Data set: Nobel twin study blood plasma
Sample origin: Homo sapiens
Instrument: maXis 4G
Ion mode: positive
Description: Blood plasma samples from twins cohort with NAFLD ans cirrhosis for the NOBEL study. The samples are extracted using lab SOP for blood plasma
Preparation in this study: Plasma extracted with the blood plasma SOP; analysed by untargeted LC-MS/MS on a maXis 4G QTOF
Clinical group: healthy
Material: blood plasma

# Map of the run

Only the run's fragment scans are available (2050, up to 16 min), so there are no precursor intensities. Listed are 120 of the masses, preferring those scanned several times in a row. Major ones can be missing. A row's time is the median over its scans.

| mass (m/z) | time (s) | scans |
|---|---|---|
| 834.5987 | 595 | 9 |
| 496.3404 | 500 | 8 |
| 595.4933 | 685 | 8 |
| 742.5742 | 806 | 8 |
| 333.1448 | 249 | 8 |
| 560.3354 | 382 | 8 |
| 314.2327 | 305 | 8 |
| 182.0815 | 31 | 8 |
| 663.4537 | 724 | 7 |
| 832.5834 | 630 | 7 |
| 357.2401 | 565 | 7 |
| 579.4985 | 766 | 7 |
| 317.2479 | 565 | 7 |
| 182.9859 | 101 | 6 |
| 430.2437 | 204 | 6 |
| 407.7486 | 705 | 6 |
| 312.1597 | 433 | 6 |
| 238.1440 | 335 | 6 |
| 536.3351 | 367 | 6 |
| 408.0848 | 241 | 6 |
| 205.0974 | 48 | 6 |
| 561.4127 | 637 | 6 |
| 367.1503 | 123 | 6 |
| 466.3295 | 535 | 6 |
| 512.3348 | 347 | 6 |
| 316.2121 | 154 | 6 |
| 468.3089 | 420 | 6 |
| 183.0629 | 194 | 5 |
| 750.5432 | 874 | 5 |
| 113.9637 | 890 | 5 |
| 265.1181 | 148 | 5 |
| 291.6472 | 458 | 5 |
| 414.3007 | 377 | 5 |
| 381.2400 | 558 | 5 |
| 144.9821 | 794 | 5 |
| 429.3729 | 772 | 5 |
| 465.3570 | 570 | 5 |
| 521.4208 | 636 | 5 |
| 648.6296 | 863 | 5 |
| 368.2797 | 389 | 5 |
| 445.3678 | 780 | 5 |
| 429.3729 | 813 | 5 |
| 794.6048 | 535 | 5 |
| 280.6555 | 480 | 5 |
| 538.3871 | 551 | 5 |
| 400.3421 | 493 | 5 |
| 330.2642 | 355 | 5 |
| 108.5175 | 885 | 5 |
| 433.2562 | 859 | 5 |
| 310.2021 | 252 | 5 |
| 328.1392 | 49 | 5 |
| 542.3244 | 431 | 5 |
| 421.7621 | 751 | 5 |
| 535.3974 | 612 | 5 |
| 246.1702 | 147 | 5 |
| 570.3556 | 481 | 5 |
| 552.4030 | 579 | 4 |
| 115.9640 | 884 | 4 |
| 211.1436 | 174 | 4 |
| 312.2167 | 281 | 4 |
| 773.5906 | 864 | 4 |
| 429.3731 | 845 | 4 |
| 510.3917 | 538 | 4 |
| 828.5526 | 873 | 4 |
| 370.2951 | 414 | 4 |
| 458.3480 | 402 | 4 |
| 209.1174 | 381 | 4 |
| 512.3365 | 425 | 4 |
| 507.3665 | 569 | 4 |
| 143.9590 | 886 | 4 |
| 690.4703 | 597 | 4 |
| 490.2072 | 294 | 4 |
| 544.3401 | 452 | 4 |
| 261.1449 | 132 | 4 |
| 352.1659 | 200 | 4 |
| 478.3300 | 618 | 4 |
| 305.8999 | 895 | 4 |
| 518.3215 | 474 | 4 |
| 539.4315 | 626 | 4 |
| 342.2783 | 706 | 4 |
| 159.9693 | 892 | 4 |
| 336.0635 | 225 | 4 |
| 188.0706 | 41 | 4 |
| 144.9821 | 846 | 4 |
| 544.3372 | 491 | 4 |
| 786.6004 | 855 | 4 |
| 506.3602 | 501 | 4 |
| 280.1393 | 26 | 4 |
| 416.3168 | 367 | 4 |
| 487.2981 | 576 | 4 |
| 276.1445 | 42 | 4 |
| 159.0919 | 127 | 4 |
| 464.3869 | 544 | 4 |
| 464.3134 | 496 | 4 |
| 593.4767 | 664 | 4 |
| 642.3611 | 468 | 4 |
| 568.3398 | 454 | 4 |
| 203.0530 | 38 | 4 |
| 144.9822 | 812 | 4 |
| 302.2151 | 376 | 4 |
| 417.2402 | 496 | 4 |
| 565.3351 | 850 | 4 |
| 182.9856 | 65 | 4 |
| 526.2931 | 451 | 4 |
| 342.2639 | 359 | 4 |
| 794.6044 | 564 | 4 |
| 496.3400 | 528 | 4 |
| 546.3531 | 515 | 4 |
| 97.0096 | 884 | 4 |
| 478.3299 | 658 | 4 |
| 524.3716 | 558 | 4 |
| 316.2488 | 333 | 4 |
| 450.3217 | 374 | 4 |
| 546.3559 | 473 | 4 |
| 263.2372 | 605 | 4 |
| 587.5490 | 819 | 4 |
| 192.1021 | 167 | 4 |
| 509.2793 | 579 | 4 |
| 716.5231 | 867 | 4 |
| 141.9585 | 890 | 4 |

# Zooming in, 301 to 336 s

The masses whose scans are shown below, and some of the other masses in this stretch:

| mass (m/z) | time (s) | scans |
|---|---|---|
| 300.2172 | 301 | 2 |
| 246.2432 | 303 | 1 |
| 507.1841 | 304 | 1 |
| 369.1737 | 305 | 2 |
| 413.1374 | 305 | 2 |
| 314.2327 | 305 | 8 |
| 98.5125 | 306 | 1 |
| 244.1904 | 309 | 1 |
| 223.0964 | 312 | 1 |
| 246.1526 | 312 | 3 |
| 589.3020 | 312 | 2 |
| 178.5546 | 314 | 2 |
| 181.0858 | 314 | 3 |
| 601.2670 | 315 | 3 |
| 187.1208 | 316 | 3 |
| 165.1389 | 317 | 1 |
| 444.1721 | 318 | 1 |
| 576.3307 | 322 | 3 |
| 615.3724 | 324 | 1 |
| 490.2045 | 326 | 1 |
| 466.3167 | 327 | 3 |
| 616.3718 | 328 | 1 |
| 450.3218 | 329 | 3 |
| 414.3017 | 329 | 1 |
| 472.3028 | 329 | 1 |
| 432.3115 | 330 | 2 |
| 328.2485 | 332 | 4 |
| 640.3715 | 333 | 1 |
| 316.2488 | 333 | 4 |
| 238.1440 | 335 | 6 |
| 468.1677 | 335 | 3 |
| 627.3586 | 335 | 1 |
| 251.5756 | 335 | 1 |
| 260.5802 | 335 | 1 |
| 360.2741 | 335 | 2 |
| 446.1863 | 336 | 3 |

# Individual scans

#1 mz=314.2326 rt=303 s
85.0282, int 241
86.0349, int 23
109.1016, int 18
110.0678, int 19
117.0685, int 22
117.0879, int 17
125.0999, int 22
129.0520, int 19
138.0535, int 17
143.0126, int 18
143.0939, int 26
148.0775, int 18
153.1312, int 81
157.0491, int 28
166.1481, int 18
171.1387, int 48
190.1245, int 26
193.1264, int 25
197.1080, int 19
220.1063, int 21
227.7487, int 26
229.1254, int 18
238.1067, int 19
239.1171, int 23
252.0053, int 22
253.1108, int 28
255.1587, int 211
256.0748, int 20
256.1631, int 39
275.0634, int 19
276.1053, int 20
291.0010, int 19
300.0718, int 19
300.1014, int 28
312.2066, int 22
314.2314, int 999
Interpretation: Ion formula C17H32NO4+; adduct and structure open. Class: Fatty Acyls.

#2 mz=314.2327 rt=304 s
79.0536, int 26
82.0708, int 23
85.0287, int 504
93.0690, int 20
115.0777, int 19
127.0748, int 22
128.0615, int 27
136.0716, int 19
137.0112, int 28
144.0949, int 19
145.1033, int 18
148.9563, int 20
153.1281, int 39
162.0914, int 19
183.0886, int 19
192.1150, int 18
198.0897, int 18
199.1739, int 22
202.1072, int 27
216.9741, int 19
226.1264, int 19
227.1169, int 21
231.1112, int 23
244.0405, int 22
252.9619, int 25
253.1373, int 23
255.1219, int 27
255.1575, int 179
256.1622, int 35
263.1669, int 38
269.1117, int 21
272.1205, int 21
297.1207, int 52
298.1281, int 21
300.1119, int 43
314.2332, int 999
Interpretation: Ion formula C17H32NO4+; adduct and structure open. Class: Fatty Acyls.

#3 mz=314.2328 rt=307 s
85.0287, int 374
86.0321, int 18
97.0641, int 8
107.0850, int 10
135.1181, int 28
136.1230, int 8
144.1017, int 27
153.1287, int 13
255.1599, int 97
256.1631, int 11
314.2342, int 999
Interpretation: acylcarnitine; CAR 10:1; C17H31NO4; [M+H]+.

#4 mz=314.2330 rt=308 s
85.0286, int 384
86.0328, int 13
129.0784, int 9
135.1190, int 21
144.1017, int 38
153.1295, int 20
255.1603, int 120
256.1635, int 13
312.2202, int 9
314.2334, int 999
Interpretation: [M+H]+ of CAR 10:1, C17H31NO4 (rule-based lipid annotation).

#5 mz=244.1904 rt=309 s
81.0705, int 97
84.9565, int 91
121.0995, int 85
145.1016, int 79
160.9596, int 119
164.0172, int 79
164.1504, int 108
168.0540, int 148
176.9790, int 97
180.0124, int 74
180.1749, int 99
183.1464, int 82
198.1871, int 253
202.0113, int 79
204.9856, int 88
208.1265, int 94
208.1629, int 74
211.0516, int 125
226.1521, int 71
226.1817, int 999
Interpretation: Ion formula C13H26NO3+; adduct and structure open.

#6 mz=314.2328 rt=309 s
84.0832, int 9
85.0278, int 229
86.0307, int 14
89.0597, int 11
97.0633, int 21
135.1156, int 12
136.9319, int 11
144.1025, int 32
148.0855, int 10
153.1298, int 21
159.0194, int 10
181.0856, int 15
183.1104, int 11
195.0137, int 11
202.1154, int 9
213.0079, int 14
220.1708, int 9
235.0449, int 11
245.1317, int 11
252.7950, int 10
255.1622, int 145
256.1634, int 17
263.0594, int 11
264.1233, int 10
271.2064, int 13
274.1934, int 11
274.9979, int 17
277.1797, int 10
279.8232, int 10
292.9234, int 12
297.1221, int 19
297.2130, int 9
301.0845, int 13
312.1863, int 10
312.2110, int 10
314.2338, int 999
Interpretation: Ion formula C17H32NO4+; adduct and structure open. Class: Fatty Acyls.

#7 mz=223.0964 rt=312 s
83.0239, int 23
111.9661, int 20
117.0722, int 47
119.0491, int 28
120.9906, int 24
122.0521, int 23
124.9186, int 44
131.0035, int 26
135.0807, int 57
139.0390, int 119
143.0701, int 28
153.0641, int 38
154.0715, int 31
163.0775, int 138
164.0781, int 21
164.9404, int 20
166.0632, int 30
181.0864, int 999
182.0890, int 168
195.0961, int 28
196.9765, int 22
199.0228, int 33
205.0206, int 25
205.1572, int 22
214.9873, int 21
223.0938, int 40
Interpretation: Precursor loses C2H2O to 181.0864. Ion formula C12H15O4+; adduct and structure open. This scan alone may not settle the call.

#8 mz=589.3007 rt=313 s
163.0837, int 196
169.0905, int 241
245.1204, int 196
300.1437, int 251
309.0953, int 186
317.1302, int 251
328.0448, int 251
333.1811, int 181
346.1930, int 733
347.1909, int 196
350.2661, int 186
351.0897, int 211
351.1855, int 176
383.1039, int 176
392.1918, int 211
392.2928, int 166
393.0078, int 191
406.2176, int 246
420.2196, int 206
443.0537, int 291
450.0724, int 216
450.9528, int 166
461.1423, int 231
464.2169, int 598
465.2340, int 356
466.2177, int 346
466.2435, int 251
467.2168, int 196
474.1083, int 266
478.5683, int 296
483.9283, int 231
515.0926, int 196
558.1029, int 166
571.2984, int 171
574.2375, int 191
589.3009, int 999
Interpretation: Ion formula C33H41N4O6+; adduct and structure open. This scan alone may not settle the call.

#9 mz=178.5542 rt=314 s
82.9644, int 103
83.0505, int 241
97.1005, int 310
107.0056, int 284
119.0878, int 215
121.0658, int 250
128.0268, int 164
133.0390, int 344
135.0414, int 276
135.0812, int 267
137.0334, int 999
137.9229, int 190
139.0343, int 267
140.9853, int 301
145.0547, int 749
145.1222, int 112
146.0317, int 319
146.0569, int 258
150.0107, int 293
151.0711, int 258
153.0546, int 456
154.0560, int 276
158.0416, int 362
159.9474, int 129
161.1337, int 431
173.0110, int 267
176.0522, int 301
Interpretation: No confident match or formula.

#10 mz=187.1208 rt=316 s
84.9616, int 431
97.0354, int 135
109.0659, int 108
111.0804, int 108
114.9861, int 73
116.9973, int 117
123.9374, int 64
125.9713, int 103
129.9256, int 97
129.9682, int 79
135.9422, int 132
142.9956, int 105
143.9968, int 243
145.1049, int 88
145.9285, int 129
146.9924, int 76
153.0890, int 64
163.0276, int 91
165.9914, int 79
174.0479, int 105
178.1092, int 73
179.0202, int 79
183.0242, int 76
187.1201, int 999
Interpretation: Ion formula C10H16N2Na+; adduct and structure open. This ion alone may not settle the call. Much of the strong signal is not assigned to this ion.

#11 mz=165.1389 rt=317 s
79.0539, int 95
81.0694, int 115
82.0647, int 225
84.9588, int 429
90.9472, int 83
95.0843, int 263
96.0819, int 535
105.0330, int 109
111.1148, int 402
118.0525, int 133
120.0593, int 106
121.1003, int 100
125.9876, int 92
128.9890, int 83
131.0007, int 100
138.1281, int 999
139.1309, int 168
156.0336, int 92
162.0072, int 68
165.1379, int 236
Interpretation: Precursor loses HCN to 138.1281. Ion formula C10H17N2+; adduct and structure open. This scan alone may not settle the call.

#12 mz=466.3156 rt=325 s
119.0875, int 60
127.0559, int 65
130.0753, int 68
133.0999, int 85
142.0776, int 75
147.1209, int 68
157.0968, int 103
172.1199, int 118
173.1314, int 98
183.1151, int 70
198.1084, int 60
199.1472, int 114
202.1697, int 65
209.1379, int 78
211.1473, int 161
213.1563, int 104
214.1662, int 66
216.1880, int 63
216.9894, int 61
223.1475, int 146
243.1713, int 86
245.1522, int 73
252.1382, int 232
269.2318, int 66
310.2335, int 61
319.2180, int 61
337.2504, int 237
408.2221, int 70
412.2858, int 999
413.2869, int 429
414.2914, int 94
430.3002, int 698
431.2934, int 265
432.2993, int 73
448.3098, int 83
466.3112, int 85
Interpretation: Tentatively glycocholic acid, CC(CCC(=O)NCC(=O)O)C1CCC2C3C(O)CC4CC(O)CCC4(C)C3CC(O)C12C or a related isomer (C26H43NO6, [M+H]+).

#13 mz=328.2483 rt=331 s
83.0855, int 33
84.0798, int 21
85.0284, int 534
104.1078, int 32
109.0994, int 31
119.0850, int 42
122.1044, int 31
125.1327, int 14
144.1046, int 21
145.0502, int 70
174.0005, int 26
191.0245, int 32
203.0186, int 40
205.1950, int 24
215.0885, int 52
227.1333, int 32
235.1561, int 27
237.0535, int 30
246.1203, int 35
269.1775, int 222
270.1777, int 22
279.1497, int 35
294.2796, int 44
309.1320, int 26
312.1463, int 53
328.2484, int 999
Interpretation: Ion formula C18H34NO4+; adduct and structure open. Class: Fatty Acyls.

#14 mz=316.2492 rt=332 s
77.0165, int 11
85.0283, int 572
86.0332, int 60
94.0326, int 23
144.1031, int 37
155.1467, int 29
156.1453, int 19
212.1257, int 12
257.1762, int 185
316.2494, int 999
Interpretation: Level 3: CAR 10:0 | C17H33NO4 | [M+H]+. Branching and the place of the chain on the backbone are not determined.

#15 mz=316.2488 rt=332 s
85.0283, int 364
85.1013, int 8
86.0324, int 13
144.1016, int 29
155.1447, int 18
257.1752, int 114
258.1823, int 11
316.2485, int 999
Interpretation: Level 3: CAR 10:0 | C17H33NO4 | [M+H]+. The spectrum gives chain length, not branching or attachment site.

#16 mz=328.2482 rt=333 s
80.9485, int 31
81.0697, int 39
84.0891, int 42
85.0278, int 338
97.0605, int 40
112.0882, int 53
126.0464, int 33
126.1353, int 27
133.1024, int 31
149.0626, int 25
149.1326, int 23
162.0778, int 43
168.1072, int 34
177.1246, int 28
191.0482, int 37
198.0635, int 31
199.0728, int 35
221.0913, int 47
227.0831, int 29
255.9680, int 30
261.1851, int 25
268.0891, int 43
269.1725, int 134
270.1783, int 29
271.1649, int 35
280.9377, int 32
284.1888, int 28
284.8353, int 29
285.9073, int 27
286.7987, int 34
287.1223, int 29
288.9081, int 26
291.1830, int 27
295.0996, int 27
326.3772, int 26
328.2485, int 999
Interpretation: Ion formula C18H34NO4+; adduct and structure open.

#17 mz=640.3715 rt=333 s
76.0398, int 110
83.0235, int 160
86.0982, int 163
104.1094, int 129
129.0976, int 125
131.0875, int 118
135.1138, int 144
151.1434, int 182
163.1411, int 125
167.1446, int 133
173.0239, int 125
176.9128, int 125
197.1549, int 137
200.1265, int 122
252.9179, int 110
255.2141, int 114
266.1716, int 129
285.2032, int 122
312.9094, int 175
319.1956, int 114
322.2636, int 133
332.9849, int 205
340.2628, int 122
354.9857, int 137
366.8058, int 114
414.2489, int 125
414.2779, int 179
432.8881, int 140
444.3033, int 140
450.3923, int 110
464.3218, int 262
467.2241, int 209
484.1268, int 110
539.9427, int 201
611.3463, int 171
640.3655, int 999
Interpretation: Tentative composition C33H54NO11+. This scan alone may not settle the call.

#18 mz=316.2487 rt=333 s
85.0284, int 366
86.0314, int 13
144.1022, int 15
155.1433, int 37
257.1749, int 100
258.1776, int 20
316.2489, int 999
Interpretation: acylcarnitine; CAR 10:0; C17H33NO4; [M+H]+.

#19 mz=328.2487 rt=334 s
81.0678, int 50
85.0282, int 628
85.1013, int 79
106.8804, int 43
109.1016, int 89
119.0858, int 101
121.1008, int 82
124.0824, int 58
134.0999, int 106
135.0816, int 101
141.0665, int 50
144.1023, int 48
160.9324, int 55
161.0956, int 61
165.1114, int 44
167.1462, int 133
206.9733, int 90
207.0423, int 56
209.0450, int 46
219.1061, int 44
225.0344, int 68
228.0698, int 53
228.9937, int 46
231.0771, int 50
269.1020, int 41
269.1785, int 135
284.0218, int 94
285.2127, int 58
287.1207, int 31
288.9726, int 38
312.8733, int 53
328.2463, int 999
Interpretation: Ion formula C18H34NO4+; adduct and structure open.

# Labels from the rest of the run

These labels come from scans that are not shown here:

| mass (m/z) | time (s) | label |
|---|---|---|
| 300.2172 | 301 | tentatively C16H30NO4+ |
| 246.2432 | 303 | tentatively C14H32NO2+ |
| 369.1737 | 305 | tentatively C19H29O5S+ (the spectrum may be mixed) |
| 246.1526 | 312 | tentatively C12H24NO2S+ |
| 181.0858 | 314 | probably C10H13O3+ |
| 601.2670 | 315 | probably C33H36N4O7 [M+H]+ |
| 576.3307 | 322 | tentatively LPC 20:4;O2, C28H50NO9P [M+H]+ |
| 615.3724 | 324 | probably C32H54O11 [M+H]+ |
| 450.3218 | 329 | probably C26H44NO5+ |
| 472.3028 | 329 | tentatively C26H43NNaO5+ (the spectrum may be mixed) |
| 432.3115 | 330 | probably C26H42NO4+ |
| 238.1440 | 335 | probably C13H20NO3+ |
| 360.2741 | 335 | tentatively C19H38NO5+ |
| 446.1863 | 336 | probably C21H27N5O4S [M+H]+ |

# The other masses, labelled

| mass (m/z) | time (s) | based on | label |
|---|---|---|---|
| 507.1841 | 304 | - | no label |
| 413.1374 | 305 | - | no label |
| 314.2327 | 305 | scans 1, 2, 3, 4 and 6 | CAR 10:1, C17H31NO4 [M+H]+ |
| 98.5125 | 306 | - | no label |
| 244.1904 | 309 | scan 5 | probably C13H26NO3+ |
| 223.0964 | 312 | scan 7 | probably C12H15O4+ |
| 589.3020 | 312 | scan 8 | probably C33H41N4O6+ |
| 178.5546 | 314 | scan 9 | no label |
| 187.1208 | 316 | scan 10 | probably C10H16N2Na+ (the spectrum may be mixed) |
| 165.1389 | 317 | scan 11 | probably C10H17N2+ |
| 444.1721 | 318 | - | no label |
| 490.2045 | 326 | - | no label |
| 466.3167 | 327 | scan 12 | tentatively glycocholic acid or an isomer, C26H43NO6 [M+H]+ |
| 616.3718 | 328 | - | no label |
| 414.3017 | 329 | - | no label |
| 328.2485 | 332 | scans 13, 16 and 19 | C18H34NO4+ |
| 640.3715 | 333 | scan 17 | tentatively C33H54NO11+ |
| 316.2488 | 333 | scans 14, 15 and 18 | CAR 10:0, C17H33NO4 [M+H]+ |
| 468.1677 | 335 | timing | probably [M+Na]+ of the molecule that gives 446.1863 (C21H27N5O4S) |
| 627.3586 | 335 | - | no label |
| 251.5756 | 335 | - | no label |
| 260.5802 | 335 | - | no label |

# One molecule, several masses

- At 336 s, 2 masses probably come from one molecule, C21H27N5O4S: 446.1863 [M+H]+ and 468.1677 [M+Na]+.